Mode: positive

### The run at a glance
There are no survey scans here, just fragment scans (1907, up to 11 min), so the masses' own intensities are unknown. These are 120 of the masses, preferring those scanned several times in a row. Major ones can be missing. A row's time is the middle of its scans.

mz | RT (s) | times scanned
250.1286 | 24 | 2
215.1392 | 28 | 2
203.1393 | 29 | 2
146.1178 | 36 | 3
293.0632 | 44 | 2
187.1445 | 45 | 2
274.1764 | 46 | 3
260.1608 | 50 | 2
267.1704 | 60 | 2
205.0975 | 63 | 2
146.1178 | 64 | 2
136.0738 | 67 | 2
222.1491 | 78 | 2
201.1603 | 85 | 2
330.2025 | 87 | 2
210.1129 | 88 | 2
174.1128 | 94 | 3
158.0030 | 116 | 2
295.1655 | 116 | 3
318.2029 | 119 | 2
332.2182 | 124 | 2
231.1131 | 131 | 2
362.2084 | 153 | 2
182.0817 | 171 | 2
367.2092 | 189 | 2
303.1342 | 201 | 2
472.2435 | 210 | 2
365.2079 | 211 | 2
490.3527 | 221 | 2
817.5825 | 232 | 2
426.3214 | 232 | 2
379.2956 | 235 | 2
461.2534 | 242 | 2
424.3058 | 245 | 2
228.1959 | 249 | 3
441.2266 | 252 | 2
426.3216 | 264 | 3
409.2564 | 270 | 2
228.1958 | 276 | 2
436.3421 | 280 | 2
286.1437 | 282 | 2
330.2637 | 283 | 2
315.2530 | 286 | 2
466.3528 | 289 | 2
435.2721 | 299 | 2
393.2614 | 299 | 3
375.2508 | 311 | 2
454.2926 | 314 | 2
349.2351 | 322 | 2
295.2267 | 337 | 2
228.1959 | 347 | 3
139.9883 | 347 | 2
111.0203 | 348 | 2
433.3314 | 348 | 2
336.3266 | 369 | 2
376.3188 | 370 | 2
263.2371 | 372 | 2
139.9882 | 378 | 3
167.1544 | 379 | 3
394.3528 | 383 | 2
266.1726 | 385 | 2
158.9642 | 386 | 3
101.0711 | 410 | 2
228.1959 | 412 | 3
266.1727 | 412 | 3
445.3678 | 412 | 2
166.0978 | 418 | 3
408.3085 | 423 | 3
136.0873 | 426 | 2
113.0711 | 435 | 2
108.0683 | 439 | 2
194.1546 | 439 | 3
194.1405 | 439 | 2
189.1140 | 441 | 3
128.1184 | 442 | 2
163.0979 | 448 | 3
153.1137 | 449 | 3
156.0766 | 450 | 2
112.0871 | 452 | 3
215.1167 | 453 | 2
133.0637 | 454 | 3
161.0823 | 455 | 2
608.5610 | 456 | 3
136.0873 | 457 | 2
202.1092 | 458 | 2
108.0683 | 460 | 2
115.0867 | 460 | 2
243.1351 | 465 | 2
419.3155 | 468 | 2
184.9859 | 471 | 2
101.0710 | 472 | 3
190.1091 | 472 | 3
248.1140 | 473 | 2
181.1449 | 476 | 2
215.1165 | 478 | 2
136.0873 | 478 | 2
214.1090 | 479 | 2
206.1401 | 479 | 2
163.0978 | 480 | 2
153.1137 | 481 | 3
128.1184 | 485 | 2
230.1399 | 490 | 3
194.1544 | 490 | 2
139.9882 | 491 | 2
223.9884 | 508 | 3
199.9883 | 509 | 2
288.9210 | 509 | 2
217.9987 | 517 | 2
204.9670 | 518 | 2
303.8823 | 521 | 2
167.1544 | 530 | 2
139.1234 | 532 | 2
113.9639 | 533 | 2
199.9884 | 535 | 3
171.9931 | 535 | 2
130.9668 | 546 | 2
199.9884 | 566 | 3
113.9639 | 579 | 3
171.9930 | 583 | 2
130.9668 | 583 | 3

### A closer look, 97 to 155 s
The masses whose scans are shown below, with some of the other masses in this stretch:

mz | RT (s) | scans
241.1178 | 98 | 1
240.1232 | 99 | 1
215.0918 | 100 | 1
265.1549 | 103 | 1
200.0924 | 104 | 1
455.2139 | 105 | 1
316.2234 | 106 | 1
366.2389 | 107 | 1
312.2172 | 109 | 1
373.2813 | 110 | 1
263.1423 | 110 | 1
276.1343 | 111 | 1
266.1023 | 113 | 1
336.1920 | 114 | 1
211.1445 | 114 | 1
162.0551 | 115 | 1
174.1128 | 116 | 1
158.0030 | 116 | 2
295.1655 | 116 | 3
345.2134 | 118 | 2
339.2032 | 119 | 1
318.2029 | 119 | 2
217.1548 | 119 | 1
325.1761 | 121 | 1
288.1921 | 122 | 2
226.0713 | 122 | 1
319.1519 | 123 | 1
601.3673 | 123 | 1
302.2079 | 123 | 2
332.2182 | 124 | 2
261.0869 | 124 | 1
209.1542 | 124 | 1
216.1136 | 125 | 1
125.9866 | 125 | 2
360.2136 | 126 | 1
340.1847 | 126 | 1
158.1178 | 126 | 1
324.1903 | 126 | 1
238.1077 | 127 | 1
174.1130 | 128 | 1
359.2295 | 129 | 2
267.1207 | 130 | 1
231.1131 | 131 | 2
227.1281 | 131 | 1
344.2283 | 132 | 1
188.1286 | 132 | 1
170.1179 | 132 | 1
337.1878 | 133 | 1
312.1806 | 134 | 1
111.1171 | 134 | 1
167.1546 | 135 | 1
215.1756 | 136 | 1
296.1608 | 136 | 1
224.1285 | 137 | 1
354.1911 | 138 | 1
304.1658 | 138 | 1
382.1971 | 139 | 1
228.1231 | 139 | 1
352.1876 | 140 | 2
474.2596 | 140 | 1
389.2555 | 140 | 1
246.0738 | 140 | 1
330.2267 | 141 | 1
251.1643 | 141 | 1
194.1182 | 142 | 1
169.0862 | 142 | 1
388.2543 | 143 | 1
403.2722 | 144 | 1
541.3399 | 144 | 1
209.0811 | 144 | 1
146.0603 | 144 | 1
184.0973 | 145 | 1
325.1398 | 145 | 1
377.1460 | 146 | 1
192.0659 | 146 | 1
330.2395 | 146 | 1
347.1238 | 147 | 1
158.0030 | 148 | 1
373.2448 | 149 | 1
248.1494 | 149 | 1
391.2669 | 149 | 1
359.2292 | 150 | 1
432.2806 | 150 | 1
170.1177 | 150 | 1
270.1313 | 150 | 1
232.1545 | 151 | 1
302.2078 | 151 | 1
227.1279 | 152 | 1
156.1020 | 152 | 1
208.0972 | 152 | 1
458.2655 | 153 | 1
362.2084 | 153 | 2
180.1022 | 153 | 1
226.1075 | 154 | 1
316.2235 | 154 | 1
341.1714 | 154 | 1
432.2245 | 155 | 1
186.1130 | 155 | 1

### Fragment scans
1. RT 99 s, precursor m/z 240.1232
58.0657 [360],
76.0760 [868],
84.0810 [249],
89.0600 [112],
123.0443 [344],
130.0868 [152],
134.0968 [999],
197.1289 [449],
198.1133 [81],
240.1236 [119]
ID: Likely formula C12H17NO4 ([M+H]+, ion C12H18NO4+). Estimated probability 0.70.
Peak formulas, by exact mass:
  m/z 58.0657 C3H8N+
  m/z 76.0760 C3H10NO+
  m/z 84.0810 C5H10N+
  m/z 89.0600 C4H9O2+
  m/z 123.0443 C7H7O2+
  m/z 130.0868 C6H12NO2+
  m/z 134.0968 C9H12N+
  m/z 198.1133 C10H16NO3+
  m/z 240.1236 C12H18NO4+ precursor

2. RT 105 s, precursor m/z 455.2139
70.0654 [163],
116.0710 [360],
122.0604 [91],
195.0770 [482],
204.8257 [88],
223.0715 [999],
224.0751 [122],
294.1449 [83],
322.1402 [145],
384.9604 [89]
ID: Small ions: 122.0604 C7H8NO+, 116.0710 C5H10NO2+, 70.0654 C4H8N+. Commonly read as 70.0654 (proline immonium), though other structures fit. Ranked ion formulas (unconfirmed): C20H31N4O8+ 0.19.

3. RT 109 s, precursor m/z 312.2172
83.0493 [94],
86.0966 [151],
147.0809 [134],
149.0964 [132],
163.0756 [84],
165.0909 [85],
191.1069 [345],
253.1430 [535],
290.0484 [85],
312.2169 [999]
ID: Tentative composition C17H30NO4+. Estimated probability 0.75.
Peak formulas, by exact mass:
  m/z 83.0493 C5H7O+
  m/z 86.0966 C5H12N+
  m/z 147.0809 C10H11O+
  m/z 149.0964 C10H13O+
  m/z 163.0756 C10H11O2+
  m/z 165.0909 C10H13O2+
  m/z 253.1430 C14H21O4+
  m/z 312.2169 C17H30NO4+ precursor

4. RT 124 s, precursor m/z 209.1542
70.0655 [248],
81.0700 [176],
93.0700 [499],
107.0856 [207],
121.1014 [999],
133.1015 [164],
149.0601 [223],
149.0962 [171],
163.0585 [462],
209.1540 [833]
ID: Small ions: 149.0962 C10H13O+, 133.1015 C10H13+, 121.1014 C9H13+, 107.0856 C8H11+, 93.0700 C7H9+, 81.0700 C6H9+.

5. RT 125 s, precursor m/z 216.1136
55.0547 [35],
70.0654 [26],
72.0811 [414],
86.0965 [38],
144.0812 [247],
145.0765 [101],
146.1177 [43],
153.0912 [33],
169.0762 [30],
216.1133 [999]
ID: Likely formula C12H13N3O ([M+H]+, ion C12H14N3O+). Estimated probability 0.81.
Peak formulas, by exact mass:
  m/z 55.0547 C4H7+
  m/z 70.0654 C4H8N+
  m/z 72.0811 C4H10N+
  m/z 144.0812 C10H10N+
  m/z 145.0765 C9H9N2+
  m/z 169.0762 C11H9N2+
  m/z 216.1133 C12H14N3O+ precursor

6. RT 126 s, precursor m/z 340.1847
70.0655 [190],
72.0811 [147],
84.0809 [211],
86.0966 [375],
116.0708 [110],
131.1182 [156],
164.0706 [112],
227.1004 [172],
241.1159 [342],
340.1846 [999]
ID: Likely formula C14H27N3O5 ([M+Na]+, ion C14H27N3NaO5+). This scan alone may not settle the call. Estimated probability 0.75.
Peak formulas, by exact mass:
  m/z 70.0655 C4H8N+
  m/z 72.0811 C4H10N+
  m/z 84.0809 C5H10N+
  m/z 86.0966 C5H12N+
  m/z 116.0708 C5H10NO2+
  m/z 131.1182 C6H15N2O+
  m/z 164.0706 C9H10NO2+
  m/z 227.1004 C8H16N2NaO4+
  m/z 241.1159 C9H18N2NaO4+
  m/z 340.1846 C14H27N3NaO5+ precursor

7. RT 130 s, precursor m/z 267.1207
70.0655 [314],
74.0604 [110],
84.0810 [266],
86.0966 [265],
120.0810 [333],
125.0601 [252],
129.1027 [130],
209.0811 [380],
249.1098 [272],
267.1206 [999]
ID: Mass differences fit H2O to 249.1098. Small ions: 129.1027 C6H13N2O+, 125.0601 C7H9O2+, 120.0810 C8H10N+, 86.0966 C5H12N+, 84.0810 C5H10N+, 74.0604 C3H8NO+, 70.0655 C4H8N+. Commonly read as 120.0810 (phenylalanine immonium), 86.0966 (leucine or isoleucine immonium), 84.0810 (lysine or pipecolate immonium), though other structures fit.

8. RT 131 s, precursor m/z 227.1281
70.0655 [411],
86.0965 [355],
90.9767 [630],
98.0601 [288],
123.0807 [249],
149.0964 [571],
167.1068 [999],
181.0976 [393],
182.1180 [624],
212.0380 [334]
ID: Mass differences fit C2H4O2 to 167.1068. Small ions: 149.0964 C10H13O+, 123.0807 C8H11O+, 86.0965 C5H12N+, 70.0655 C4H8N+. Commonly read as 86.0965 (leucine or isoleucine immonium), 70.0655 (proline immonium), though other structures fit.

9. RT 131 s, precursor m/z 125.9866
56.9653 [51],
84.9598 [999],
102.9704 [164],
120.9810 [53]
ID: Probably not a sample metabolite as such: calcium adduct ion, CaC3H4NO2+. Estimated probability 0.65.

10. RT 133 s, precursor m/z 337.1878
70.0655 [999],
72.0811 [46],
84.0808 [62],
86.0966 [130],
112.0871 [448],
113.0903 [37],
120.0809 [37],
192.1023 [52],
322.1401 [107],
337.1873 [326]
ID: Small ions: 112.0871 C5H10N3+, 86.0966 C5H12N+, 84.0808 C5H10N+, 70.0655 C4H8N+. Commonly read as 70.0655 (proline immonium), though other structures fit.

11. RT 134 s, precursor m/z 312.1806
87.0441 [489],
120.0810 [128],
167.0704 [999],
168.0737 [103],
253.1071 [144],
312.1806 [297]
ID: Likely formula C16H26NO5 ([M]+, ion C16H26NO5+). Estimated probability 0.74.
Peak formulas, by exact mass:
  m/z 87.0441 C4H7O2+
  m/z 120.0810 C8H10N+
  m/z 167.0704 C9H11O3+
  m/z 253.1071 C13H17O5+
  m/z 312.1806 C16H26NO5+ precursor

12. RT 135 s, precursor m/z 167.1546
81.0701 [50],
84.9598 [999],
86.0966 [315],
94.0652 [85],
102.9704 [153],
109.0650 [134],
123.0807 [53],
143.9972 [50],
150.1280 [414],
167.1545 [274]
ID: Ion formula C10H19N2+; adduct and structure open. Some main peaks are unassigned, so the spectrum may be mixed.

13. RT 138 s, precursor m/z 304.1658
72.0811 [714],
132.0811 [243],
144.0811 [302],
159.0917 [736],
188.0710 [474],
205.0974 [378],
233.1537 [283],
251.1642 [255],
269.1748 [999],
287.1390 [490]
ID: Ion formula C16H22N3O3+; adduct and structure open. Estimated probability 0.99. Class: Carboxylic acids and derivatives.
Peak formulas, by exact mass:
  m/z 72.0811 C4H10N+
  m/z 132.0811 C9H10N+
  m/z 144.0811 C10H10N+
  m/z 159.0917 C10H11N2+
  m/z 188.0710 C11H10NO2+
  m/z 205.0974 C11H13N2O2+
  m/z 233.1537 C15H21O2+
  m/z 251.1642 C13H21N3O2+•
  m/z 287.1390 C16H19N2O3+

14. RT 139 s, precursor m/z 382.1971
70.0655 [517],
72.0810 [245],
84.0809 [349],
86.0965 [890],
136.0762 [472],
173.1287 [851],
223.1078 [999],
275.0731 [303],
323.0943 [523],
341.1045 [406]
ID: [M+H]+ of C18H27N3O6; a weak lead is Ser-Tyr-Leu, CC(C)CC(NC(=O)C(Cc1ccc(O)cc1)NC(=O)C(N)CO)C(=O)O or something close to it. Estimated probability 0.51.
Peak formulas, by exact mass:
  m/z 70.0655 C4H8N+
  m/z 72.0810 C4H10N+
  m/z 84.0809 C5H10N+
  m/z 86.0965 C5H12N+
  m/z 136.0762 C8H10NO+
  m/z 173.1287 C8H17N2O2+
  m/z 223.1078 C11H15N2O3+

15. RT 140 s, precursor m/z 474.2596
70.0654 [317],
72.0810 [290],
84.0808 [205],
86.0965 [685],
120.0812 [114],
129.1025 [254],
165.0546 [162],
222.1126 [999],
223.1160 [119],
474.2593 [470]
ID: [M+H]+ of C25H35N3O6; best candidate, uncertain: Di-dihydrocaffeoyl spermidine, O=C(CCc1ccc(O)c(O)c1)NCCCCNCCCNC(=O)CCc1ccc(O)c(O)c1. Estimated probability 0.50.
Chance of each structure for C25H35N3O6 [M+H]+:
  Di-dihydrocaffeoyl spermidine, O=C(CCc1ccc(O)c(O)c1)NCCCCNCCCNC(=O)CCc1ccc(O)c(O)c1: 0.50
  NCCCNCCCCN(C(=O)CCc1ccc(O)c(O)c1)C(=O)CCc1ccc(O)c(O)c1: 0.05
  NCCCCN(CCCNC(=O)CCc1ccc(O)c(O)c1)C(=O)CCc1ccc(O)c(O)c1: 0.04
  NCCCN(CCCCNC(=O)CCc1ccc(O)c(O)c1)C(=O)CCc1ccc(O)c(O)c1: 0.03
  not listed: 0.38
Peak formulas, by exact mass:
  m/z 70.0654 C4H8N+
  m/z 72.0810 C4H10N+
  m/z 84.0808 C5H10N+
  m/z 86.0965 C5H12N+
  m/z 120.0812 C8H10N+
  m/z 129.1025 C6H13N2O+
  m/z 165.0546 C9H9O3+
  m/z 222.1126 C12H16NO3+
  m/z 474.2593 C25H36N3O6+ precursor

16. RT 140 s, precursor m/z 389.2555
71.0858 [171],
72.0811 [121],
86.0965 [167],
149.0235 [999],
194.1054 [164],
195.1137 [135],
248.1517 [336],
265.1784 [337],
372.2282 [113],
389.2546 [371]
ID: Ranked ion formulas (unconfirmed): C21H33N4O3+ 0.76. The first would be C21H32N4O3 as [M+H]+. If C21H33N4O3+: assigned product ions: 372.2282 C21H30N3O3+, 195.1137 C10H15N2O2+, 149.0235 C8H5O3+, 86.0965 C5H12N+, 72.0811 C4H10N+, 71.0858 C5H11+.

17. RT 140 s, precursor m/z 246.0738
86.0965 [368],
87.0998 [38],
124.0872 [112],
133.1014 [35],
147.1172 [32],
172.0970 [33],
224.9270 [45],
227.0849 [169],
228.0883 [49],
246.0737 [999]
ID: Tentative composition C11H13NNaO4+.

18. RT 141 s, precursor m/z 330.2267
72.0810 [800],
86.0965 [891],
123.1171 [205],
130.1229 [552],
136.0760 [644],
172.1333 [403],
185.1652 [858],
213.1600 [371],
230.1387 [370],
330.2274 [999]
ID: Likely formula C17H31NO5 ([M+H]+, ion C17H32NO5+). This scan alone may not settle the call. Estimated probability 0.89.
Peak formulas, by exact mass:
  m/z 72.0810 C4H10N+
  m/z 86.0965 C5H12N+
  m/z 123.1171 C9H15+
  m/z 130.1229 C7H16NO+
  m/z 136.0760 C8H10NO+
  m/z 172.1333 C9H18NO2+
  m/z 230.1387 C11H20NO4+
  m/z 330.2274 C17H32NO5+ precursor

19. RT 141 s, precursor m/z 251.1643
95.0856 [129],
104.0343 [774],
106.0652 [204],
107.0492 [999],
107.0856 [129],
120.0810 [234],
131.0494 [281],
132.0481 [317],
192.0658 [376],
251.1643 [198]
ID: Small ions: 107.0856 C8H11+, 107.0492 C7H7O+, 95.0856 C7H11+.

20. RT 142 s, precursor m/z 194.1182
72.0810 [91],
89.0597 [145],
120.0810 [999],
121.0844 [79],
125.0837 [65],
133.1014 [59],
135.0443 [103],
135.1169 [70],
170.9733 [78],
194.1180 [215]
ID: Likely formula C11H15NO2 ([M+H]+, ion C11H16NO2+). This scan alone may not settle the call. Estimated probability 0.77.
Chance of each structure for C11H15NO2 [M+H]+:
  Ethyl L-phenylalanate, CCOC(=O)C(N)Cc1ccccc1: 0.18
  not listed: 0.82
Peak formulas, by exact mass:
  m/z 72.0810 C4H10N+
  m/z 120.0810 C8H10N+
  m/z 133.1014 C10H13+
  m/z 135.0443 C8H7O2+
  m/z 135.1169 C10H15+
  m/z 194.1180 C11H16NO2+ precursor

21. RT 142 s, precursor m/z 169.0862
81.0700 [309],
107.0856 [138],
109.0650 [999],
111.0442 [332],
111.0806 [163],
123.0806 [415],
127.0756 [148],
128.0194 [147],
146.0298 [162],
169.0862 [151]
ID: Likely formula C9H12O3 ([M+H]+, ion C9H13O3+). Estimated probability 0.79.
Chance of each structure for C9H12O3 [M+H]+:
  3-methyl-2-(3-oxobutyl)-2H-furan-5-one, CC(=O)CCC1OC(=O)C=C1C: 0.13
  3,5-dimethyl-5-(2-oxopropyl)furan-2-one, CC(=O)CC1(C)C=C(C)C(=O)O1: 0.05
  CC(=O)CCC1=C(C)COC1=O (in silico): 0.04
  not listed: 0.78
Peak formulas, by exact mass:
  m/z 81.0700 C6H9+
  m/z 107.0856 C8H11+
  m/z 109.0650 C7H9O+
  m/z 111.0442 C6H7O2+
  m/z 111.0806 C7H11O+
  m/z 123.0806 C8H11O+
  m/z 127.0756 C7H11O2+
  m/z 169.0862 C9H13O3+ precursor

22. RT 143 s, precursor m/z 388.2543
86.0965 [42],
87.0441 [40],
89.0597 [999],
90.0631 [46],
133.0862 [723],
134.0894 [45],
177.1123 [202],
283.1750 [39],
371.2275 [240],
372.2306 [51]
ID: [M+NH4]+ of C16H34O9, probably Octaethylene glycol, OCCOCCOCCOCCOCCOCCOCCOCCO. Estimated probability 0.90.
Chance of each structure for C16H34O9 [M+NH4]+:
  Octaethylene glycol, OCCOCCOCCOCCOCCOCCOCCOCCO: 0.90
  not listed: 0.10
Peak formulas, by exact mass:
  m/z 89.0597 C4H9O2+ (piece *CCOCCO)
  m/z 133.0862 C6H13O3+ (piece *CCOCCOCCO)
  m/z 177.1123 C8H17O4+ (piece *CCOCCOCCOCCO)
  m/z 371.2275 C16H35O9+

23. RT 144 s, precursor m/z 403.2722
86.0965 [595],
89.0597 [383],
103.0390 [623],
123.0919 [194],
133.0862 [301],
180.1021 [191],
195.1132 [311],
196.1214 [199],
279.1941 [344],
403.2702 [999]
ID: Small ions: 133.0862 C6H13O3+, 123.0919 C7H11N2+, 103.0390 C4H7O3+, 89.0597 C4H9O2+, 86.0965 C5H12N+. Commonly read as 133.0862 (polyethylene glycol unit), 89.0597 (polyethylene glycol unit), 86.0965 (leucine or isoleucine immonium), though other structures fit.

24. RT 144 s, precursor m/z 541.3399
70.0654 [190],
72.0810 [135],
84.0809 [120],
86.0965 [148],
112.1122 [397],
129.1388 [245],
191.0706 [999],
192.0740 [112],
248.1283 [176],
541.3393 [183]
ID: Likely formula C30H44N4O5 ([M+H]+, ion C30H45N4O5+). Estimated probability 0.88.
Peak formulas, by exact mass:
  m/z 70.0654 C4H8N+
  m/z 72.0810 C4H10N+
  m/z 84.0809 C5H10N+
  m/z 86.0965 C5H12N+
  m/z 112.1122 C7H14N+
  m/z 129.1388 C7H17N2+
  m/z 191.0706 C11H11O3+
  m/z 248.1283 C14H18NO3+
  m/z 541.3393 C30H45N4O5+ precursor

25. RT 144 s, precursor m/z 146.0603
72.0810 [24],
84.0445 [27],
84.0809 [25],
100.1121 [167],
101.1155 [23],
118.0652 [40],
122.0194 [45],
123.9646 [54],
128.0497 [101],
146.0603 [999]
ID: Ion formula C9H8NO+; adduct and structure open. This scan alone may not settle the call.

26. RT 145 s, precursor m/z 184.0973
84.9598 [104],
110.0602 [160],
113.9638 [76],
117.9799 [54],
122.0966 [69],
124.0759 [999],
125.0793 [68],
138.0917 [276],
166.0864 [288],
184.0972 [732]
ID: Likely formula C9H13NO3 ([M+H]+, ion C9H14NO3+). Estimated probability 0.90.
Chance of each structure for C9H13NO3 [M+H]+:
  CC1(C)OC(=O)C2C(=O)NCCC21: 0.07
  O=C(O)CC12CCCN1C(=O)CC2 (in silico): 0.04
  not listed: 0.89
Peak formulas, by exact mass:
  m/z 110.0602 C6H8NO+
  m/z 122.0966 C8H12N+
  m/z 124.0759 C7H10NO+
  m/z 138.0917 C8H12NO+
  m/z 166.0864 C9H12NO2+
  m/z 184.0972 C9H14NO3+ precursor

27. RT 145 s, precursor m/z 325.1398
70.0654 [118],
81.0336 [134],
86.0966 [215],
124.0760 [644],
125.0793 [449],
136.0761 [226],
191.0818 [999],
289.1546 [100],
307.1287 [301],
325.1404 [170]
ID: [M+H]+ of C15H20N2O6, probably Quinoxalinedione + 2Methyl +, Cc1cc2[nH]c(=O)c(=O)n(CC(O)C(O)C(O)CO)c2cc1C. Estimated probability 0.74. Class: Diazanaphthalenes. This scan alone may not settle the call.
Chance of each structure for C15H20N2O6 [M+H]+:
  Quinoxalinedione + 2Methyl +, Cc1cc2[nH]c(=O)c(=O)n(CC(O)C(O)C(O)CO)c2cc1C: 0.74
  not listed: 0.26
Peak formulas, by exact mass:
  m/z 70.0654 C4H8N+
  m/z 81.0336 C5H5O+
  m/z 86.0966 C5H12N+
  m/z 124.0760 C7H10NO+
  m/z 136.0761 C8H10NO+
  m/z 191.0818 C10H11N2O2+ (piece *n1c(=O)c(=O)[nH]c2cc(C)c(C)cc21)
  m/z 307.1287 C15H19N2O5+
  m/z 325.1404 C15H21N2O6+ precursor

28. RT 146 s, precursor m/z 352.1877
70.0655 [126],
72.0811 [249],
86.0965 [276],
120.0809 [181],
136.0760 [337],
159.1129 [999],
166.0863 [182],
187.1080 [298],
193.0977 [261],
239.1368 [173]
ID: [M+H]+ of C17H25N3O5; a weak lead is Val-Ser-Phe, CC(C)C(N)C(=O)NC(CO)C(=O)NC(Cc1ccccc1)C(=O)O or something close to it. Estimated probability 0.67. Class: Polypeptides.
Peak formulas, by exact mass:
  m/z 70.0655 C4H8N+
  m/z 72.0811 C4H10N+
  m/z 86.0965 C5H12N+
  m/z 120.0809 C8H10N+
  m/z 136.0760 C8H10NO+
  m/z 159.1129 C7H15N2O2+
  m/z 166.0863 C9H12NO2+
  m/z 187.1080 C8H15N2O3+
  m/z 193.0977 C10H13N2O2+

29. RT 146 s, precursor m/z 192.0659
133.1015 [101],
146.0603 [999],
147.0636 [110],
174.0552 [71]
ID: [M+H]+ of C10H9NO3; best candidate, uncertain: 5-hydroxyindole-3-acetic acid, O=C(O)Cc1c[nH]c2ccc(O)cc12. Estimated probability 0.56. Class: Indoles and derivatives.
Chance of each structure for C10H9NO3 [M+H]+:
  5-hydroxyindole-3-acetic acid, O=C(O)Cc1c[nH]c2ccc(O)cc12: 0.56
  (2-oxo-2,3-dihydro-1H-indol-3-yl)acetic acid, O=C(O)CC1C(O)=Nc2ccccc21: 0.07
  not listed: 0.37
Peak formulas, by exact mass:
  m/z 146.0603 C9H8NO+
  m/z 174.0552 C10H8NO2+

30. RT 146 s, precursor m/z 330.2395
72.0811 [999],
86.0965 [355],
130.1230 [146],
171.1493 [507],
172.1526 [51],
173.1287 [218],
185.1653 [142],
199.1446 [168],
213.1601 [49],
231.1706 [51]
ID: Likely formula C16H31N3O4 ([M+H]+, ion C16H32N3O4+). Estimated probability 0.96.
Chance of each structure for C16H31N3O4 [M+H]+:
  Val-Val-Leu, CC(C)CC(NC(=O)C(NC(=O)C(N)C(C)C)C(C)C)C(=O)O: 0.29
  Val-Val-Ile, CCC(C)C(NC(=O)C(NC(=O)C(N)C(C)C)C(C)C)C(=O)O: 0.18
  not listed: 0.53
Peak formulas, by exact mass:
  m/z 72.0811 C4H10N+
  m/z 86.0965 C5H12N+
  m/z 130.1230 C7H16NO+
  m/z 171.1493 C9H19N2O+
  m/z 173.1287 C8H17N2O2+
  m/z 185.1653 C10H21N2O+
  m/z 199.1446 C10H19N2O2+
  m/z 213.1601 C11H21N2O2+
  m/z 231.1706 C11H23N2O3+

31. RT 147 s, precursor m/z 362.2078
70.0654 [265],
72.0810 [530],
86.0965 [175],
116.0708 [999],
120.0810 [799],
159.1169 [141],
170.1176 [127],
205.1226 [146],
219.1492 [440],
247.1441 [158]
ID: [M+H]+ of C19H27N3O4; a weak lead is Val-Phe-Pro, CC(C)C(N)C(=O)NC(Cc1ccccc1)C(=O)N1CCCC1C(=O)O or something close to it. Estimated probability 0.50. Class: Carboxylic acids and derivatives.
Chance of each structure for C19H27N3O4 [M+H]+:
  Val-Phe-Pro, CC(C)C(N)C(=O)NC(Cc1ccccc1)C(=O)N1CCCC1C(=O)O: 0.43
  not listed: 0.57
Peak formulas, by exact mass:
  m/z 70.0654 C4H8N+
  m/z 72.0810 C4H10N+
  m/z 86.0965 C5H12N+
  m/z 116.0708 C5H10NO2+
  m/z 120.0810 C8H10N+
  m/z 159.1169 C12H15+
  m/z 170.1176 C9H16NO2+
  m/z 205.1226 C13H17O2+
  m/z 219.1492 C13H19N2O+
  m/z 247.1441 C14H19N2O2+

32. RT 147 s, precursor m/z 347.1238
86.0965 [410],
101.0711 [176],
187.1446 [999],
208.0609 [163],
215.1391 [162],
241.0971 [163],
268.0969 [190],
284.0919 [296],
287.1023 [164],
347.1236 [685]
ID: Tentative composition C17H19N2O6+. This scan alone may not settle the call. Estimated probability 0.76.
Peak formulas, by exact mass:
  m/z 86.0965 C5H12N+
  m/z 101.0711 C4H9N2O+
  m/z 208.0609 C10H10NO4+
  m/z 241.0971 C14H13N2O2+
  m/z 268.0969 C16H14NO3+
  m/z 284.0919 C16H14NO4+
  m/z 287.1023 C15H15N2O4+
  m/z 347.1236 C17H19N2O6+ precursor

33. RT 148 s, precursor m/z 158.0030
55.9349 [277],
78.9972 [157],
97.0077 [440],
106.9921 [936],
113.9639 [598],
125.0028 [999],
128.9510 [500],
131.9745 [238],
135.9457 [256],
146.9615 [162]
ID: Probably not a sample metabolite as such: iron adduct ion, FeC5H10O2+. This scan alone may not settle the call. Estimated probability 0.95.

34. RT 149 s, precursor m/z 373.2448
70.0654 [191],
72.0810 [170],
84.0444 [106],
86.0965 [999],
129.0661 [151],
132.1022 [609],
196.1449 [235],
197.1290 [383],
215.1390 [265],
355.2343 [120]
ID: [M+H]+ of C17H32N4O5; a weak lead is Gln-Leu-Ile, CCC(C)C(NC(=O)C(CC(C)C)NC(=O)C(N)CCC(N)=O)C(=O)O or something close to it. Estimated probability 0.51. Class: Carboxylic acids and derivatives.
Peak formulas, by exact mass:
  m/z 70.0654 C4H8N+
  m/z 72.0810 C4H10N+
  m/z 84.0444 C4H6NO+
  m/z 86.0965 C5H12N+
  m/z 129.0661 C5H9N2O2+
  m/z 132.1022 C6H14NO2+
  m/z 196.1449 C10H18N3O+
  m/z 197.1290 C10H17N2O2+
  m/z 215.1390 C10H19N2O3+
  m/z 355.2343 C17H31N4O4+

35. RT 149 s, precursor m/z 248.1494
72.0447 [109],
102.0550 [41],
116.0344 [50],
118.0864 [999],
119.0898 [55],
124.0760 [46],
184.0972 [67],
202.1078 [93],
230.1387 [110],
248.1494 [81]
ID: [M+H]+ of C11H21NO5, probably CCOC(=O)CCNC(=O)C(O)C(C)(C)CO. Estimated probability 0.74. Class: Carboxylic acids and derivatives.
Chance of each structure for C11H21NO5 [M+H]+:
  CCOC(=O)CCNC(=O)C(O)C(C)(C)CO: 0.74
  not listed: 0.26
Peak formulas, by exact mass:
  m/z 72.0447 C3H6NO+
  m/z 102.0550 C4H8NO2+
  m/z 116.0344 C4H6NO3+
  m/z 118.0864 C5H12NO2+ (piece *NCCC(=O)OCC)
  m/z 124.0760 C7H10NO+
  m/z 184.0972 C9H14NO3+
  m/z 202.1078 C9H16NO4+
  m/z 230.1387 C11H20NO4+
  m/z 248.1494 C11H22NO5+ precursor

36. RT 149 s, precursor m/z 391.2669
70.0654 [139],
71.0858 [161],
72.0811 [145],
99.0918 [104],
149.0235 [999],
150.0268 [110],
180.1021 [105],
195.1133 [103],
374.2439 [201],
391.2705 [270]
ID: Small ions: 99.0918 C5H11N2+, 72.0811 C4H10N+, 71.0858 C5H11+, 70.0654 C4H8N+.

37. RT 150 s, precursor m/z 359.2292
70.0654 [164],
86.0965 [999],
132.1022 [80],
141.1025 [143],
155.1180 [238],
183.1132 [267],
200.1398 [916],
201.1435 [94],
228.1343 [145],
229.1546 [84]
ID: [M+H]+ of C16H30N4O5; a weak lead is Asn-Leu-Ile, CCC(C)C(NC(=O)C(CC(C)C)NC(=O)C(N)CC(N)=O)C(=O)O or something close to it. Estimated probability 0.52. Class: Polypeptides.
Peak formulas, by exact mass:
  m/z 70.0654 C4H8N+
  m/z 86.0965 C5H12N+
  m/z 132.1022 C6H14NO2+
  m/z 141.1025 C7H13N2O+
  m/z 155.1180 C8H15N2O+
  m/z 183.1132 C9H15N2O2+
  m/z 200.1398 C9H18N3O2+
  m/z 228.1343 C10H18N3O3+
  m/z 229.1546 C11H21N2O3+

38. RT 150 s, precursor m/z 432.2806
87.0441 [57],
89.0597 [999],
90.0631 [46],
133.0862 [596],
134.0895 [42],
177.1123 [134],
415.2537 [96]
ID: [M+NH4]+ of C18H38O10, probably Nonaethylene glycol, OCCOCCOCCOCCOCCOCCOCCOCCOCCO. Estimated probability 0.88.
Chance of each structure for C18H38O10 [M+NH4]+:
  Nonaethylene glycol, OCCOCCOCCOCCOCCOCCOCCOCCOCCO: 0.88
  not listed: 0.12
Peak formulas, by exact mass:
  m/z 87.0441 C4H7O2+
  m/z 89.0597 C4H9O2+ (piece *CCOCCO)
  m/z 133.0862 C6H13O3+ (piece *CCOCCOCCO)
  m/z 177.1123 C8H17O4+ (piece *CCOCCOCCOCCO)
  m/z 415.2537 C18H39O10+

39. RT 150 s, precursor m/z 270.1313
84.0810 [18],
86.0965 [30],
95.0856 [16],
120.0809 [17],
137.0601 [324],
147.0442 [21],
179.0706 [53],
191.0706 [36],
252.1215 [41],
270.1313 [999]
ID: Elutes with scan 35, and together they fit one molecule, C11H21NO5, as [M+H]+ there and [M+Na]+ here. [M+Na]+ of C11H21NO5; best candidate, uncertain: CCOC(=O)CCNC(=O)C(O)C(C)(C)CO. Estimated probability 0.69. Class: Carboxylic acids and derivatives. Another ion of the same compound would help confirm this.
Peak formulas, by exact mass:
  m/z 84.0810 C5H10N+
  m/z 86.0965 C5H12N+
  m/z 95.0856 C7H11+
  m/z 120.0809 C8H10N+
  m/z 137.0601 C8H9O2+
  m/z 147.0442 C9H7O2+
  m/z 179.0706 C10H11O3+
  m/z 252.1215 C11H19NNaO4+
  m/z 270.1313 C11H21NNaO5+ precursor

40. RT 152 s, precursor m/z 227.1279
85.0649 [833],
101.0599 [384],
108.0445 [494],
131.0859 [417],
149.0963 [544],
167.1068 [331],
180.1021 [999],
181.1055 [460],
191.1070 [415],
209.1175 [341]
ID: Mass differences fit H2O to 209.1175, 2 H2O to 191.1070, C2H4O2 to 167.1068. Small ions: 149.0963 C10H13O+, 101.0599 C5H9O2+, 85.0649 C5H9O+.

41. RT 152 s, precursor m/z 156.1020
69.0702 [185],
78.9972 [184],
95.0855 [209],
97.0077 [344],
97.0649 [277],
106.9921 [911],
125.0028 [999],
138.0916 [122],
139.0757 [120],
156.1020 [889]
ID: Likely formula C8H13NO2 ([M+H]+, ion C8H14NO2+). Some main peaks are unassigned, so the spectrum may be mixed.

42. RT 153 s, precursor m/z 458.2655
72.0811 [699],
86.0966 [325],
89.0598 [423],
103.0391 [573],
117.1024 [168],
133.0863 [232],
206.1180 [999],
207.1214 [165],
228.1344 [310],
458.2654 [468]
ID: Likely formula C25H35N3O5 ([M+H]+, ion C25H36N3O5+). This scan alone may not settle the call. Estimated probability 0.87.
Chance of each structure for C25H35N3O5 [M+H]+:
  NCCCCN(CCCNC(=O)CCc1ccc(O)cc1)C(=O)CCc1ccc(O)c(O)c1 (in silico): 0.08
  NCCCCN(CCCNC(=O)CCc1ccc(O)c(O)c1)C(=O)CCc1ccc(O)cc1 (in silico): 0.05
  not listed: 0.87
Peak formulas, by exact mass:
  m/z 72.0811 C4H10N+
  m/z 86.0966 C5H12N+
  m/z 103.0391 C4H7O3+
  m/z 117.1024 C5H13N2O+
  m/z 206.1180 C12H16NO2+
  m/z 228.1344 C10H18N3O3+
  m/z 458.2654 C25H36N3O5+ precursor

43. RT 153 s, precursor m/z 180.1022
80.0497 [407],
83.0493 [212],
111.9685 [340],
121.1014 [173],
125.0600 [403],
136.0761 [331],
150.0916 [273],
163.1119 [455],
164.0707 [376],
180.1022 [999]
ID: Ion formula C10H14NO2+; adduct and structure open. Estimated probability 0.93.
Chance of each structure for C10H14NO2 [M]+:
  carboxybutylpyridinium, O=C(O)CCCC[n+]1ccccc1: 0.17
  not listed: 0.83
Peak formulas, by exact mass:
  m/z 80.0497 C5H6N+
  m/z 83.0493 C5H7O+
  m/z 121.1014 C9H13+
  m/z 125.0600 C7H9O2+
  m/z 136.0761 C8H10NO+
  m/z 150.0916 C9H12NO+
  m/z 164.0707 C9H10NO2+
  m/z 180.1022 C10H14NO2+ precursor

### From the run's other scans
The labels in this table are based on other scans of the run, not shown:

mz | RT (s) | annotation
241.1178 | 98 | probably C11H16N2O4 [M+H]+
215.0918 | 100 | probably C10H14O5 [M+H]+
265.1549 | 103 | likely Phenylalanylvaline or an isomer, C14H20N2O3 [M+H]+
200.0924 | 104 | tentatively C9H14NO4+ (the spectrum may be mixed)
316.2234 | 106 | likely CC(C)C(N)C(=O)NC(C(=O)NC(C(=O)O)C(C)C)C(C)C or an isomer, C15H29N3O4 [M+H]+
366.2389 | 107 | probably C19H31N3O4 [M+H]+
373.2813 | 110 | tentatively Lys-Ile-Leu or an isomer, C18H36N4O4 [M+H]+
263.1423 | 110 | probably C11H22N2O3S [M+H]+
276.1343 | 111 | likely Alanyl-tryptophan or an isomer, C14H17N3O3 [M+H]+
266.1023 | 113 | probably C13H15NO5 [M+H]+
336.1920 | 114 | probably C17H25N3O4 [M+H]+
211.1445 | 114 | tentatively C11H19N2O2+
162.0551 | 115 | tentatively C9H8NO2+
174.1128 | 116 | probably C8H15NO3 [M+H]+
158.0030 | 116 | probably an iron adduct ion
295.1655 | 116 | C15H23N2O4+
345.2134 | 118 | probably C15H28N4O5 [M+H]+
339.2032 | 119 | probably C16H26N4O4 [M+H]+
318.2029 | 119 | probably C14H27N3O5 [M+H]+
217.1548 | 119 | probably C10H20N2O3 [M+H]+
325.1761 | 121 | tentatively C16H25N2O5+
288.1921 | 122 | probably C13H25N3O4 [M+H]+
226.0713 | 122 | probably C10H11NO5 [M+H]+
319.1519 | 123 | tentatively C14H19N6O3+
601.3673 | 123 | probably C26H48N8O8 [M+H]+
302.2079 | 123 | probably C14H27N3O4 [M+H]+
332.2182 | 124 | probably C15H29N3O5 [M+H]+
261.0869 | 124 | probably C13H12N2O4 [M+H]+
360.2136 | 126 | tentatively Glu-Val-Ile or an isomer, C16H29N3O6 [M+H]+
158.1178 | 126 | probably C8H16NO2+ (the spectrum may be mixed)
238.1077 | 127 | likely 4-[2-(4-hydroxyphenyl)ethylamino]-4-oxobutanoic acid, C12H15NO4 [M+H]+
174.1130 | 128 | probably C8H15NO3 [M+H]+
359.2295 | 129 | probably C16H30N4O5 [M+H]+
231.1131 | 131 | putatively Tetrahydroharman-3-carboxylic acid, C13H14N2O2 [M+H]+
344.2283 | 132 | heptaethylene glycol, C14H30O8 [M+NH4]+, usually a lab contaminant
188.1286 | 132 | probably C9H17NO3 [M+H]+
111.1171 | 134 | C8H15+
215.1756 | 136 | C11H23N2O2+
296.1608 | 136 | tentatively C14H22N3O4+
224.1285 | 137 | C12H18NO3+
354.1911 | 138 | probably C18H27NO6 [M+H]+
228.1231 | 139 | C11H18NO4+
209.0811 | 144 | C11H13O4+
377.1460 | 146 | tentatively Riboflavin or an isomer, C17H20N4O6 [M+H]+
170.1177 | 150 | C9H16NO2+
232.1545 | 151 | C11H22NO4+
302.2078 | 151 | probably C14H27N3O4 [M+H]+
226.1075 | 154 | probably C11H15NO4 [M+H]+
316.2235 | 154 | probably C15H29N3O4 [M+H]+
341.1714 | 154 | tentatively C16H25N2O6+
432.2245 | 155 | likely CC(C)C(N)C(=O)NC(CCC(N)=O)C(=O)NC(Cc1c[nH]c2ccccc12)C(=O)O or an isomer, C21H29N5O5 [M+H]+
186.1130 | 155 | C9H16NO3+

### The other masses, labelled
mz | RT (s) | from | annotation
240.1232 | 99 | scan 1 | probably C12H17NO4 [M+H]+
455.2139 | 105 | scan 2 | unlabelled
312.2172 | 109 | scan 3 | tentatively C17H30NO4+
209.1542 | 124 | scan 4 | unlabelled
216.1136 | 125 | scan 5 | probably C12H13N3O [M+H]+
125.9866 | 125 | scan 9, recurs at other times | probably a calcium adduct ion (perhaps background, or a peak's tail)
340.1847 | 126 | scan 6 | probably C14H27N3O5 [M+Na]+
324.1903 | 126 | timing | probably [M+Na]+ of the molecule that gives 302.2079 (C14H27N3O4)
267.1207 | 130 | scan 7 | unlabelled
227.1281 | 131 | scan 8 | unlabelled
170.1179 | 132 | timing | probably [M+H-H2O]+ of the molecule that gives 188.1286 (C9H17NO3)
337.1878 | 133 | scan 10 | unlabelled
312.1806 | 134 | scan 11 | probably C16H26NO5 [M]+
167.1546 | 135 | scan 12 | probably C10H19N2+ (the spectrum may be mixed)
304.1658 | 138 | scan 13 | C16H22N3O3+
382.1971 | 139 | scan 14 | tentatively Ser-Tyr-Leu or an isomer, C18H27N3O6 [M+H]+
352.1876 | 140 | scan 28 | tentatively Val-Ser-Phe or an isomer, C17H25N3O5 [M+H]+
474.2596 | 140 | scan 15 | tentatively Di-dihydrocaffeoyl spermidine, C25H35N3O6 [M+H]+
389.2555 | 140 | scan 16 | unlabelled
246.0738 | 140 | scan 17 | tentatively C11H13NNaO4+
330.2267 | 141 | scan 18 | probably C17H31NO5 [M+H]+
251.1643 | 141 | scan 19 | unlabelled
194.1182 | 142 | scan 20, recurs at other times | probably C11H15NO2 [M+H]+ (perhaps background, or a peak's tail)
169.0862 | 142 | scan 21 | probably C9H12O3 [M+H]+
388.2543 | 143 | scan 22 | likely Octaethylene glycol, C16H34O9 [M+NH4]+, usually a lab contaminant
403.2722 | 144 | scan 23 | unlabelled
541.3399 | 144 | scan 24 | probably C30H44N4O5 [M+H]+
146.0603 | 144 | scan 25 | probably C9H8NO+
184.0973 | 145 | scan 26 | probably C9H13NO3 [M+H]+
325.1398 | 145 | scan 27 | likely Quinoxalinedione + 2Methyl +, C15H20N2O6 [M+H]+
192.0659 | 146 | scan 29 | tentatively 5-hydroxyindole-3-acetic acid, C10H9NO3 [M+H]+
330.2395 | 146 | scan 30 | probably C16H31N3O4 [M+H]+
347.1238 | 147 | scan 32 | tentatively C17H19N2O6+
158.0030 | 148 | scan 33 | probably an iron adduct ion
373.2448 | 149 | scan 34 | tentatively Gln-Leu-Ile or an isomer, C17H32N4O5 [M+H]+
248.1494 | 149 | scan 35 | likely CCOC(=O)CCNC(=O)C(O)C(C)(C)CO, C11H21NO5 [M+H]+
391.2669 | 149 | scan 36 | unlabelled
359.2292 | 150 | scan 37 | tentatively Asn-Leu-Ile or an isomer, C16H30N4O5 [M+H]+
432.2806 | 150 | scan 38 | likely Nonaethylene glycol, C18H38O10 [M+NH4]+, usually a lab contaminant
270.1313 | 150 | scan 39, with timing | probably [M+Na]+ of the molecule that gives 248.1494 (likely CCOC(=O)CCNC(=O)C(O)C(C)(C)CO)
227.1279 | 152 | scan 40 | unlabelled
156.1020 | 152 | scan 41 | probably C8H13NO2 [M+H]+ (the spectrum may be mixed)
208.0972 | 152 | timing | probably [M+H-H2O]+ of the molecule that gives 226.1075 (C11H15NO4)
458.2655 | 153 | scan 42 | probably C25H35N3O5 [M+H]+
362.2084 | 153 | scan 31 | tentatively Val-Phe-Pro or an isomer, C19H27N3O4 [M+H]+
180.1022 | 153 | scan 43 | C10H14NO2+

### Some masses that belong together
- At 123 s, 2 masses probably come from one molecule, C14H27N3O4: 302.2079 [M+H]+ and 324.1903 [M+Na]+.
- At 132 s, 2 masses probably come from one molecule, C9H17NO3: 188.1286 [M+H]+ and 170.1179 [M+H-H2O]+.
- At 149 s, 2 masses probably come from one molecule, likely CCOC(=O)CCNC(=O)C(O)C(C)(C)CO (C11H21NO5): 248.1494 [M+H]+ and 270.1313 [M+Na]+.
- At 154 s, 2 masses probably come from one molecule, C11H15NO4: 226.1075 [M+H]+ and 208.0972 [M+H-H2O]+.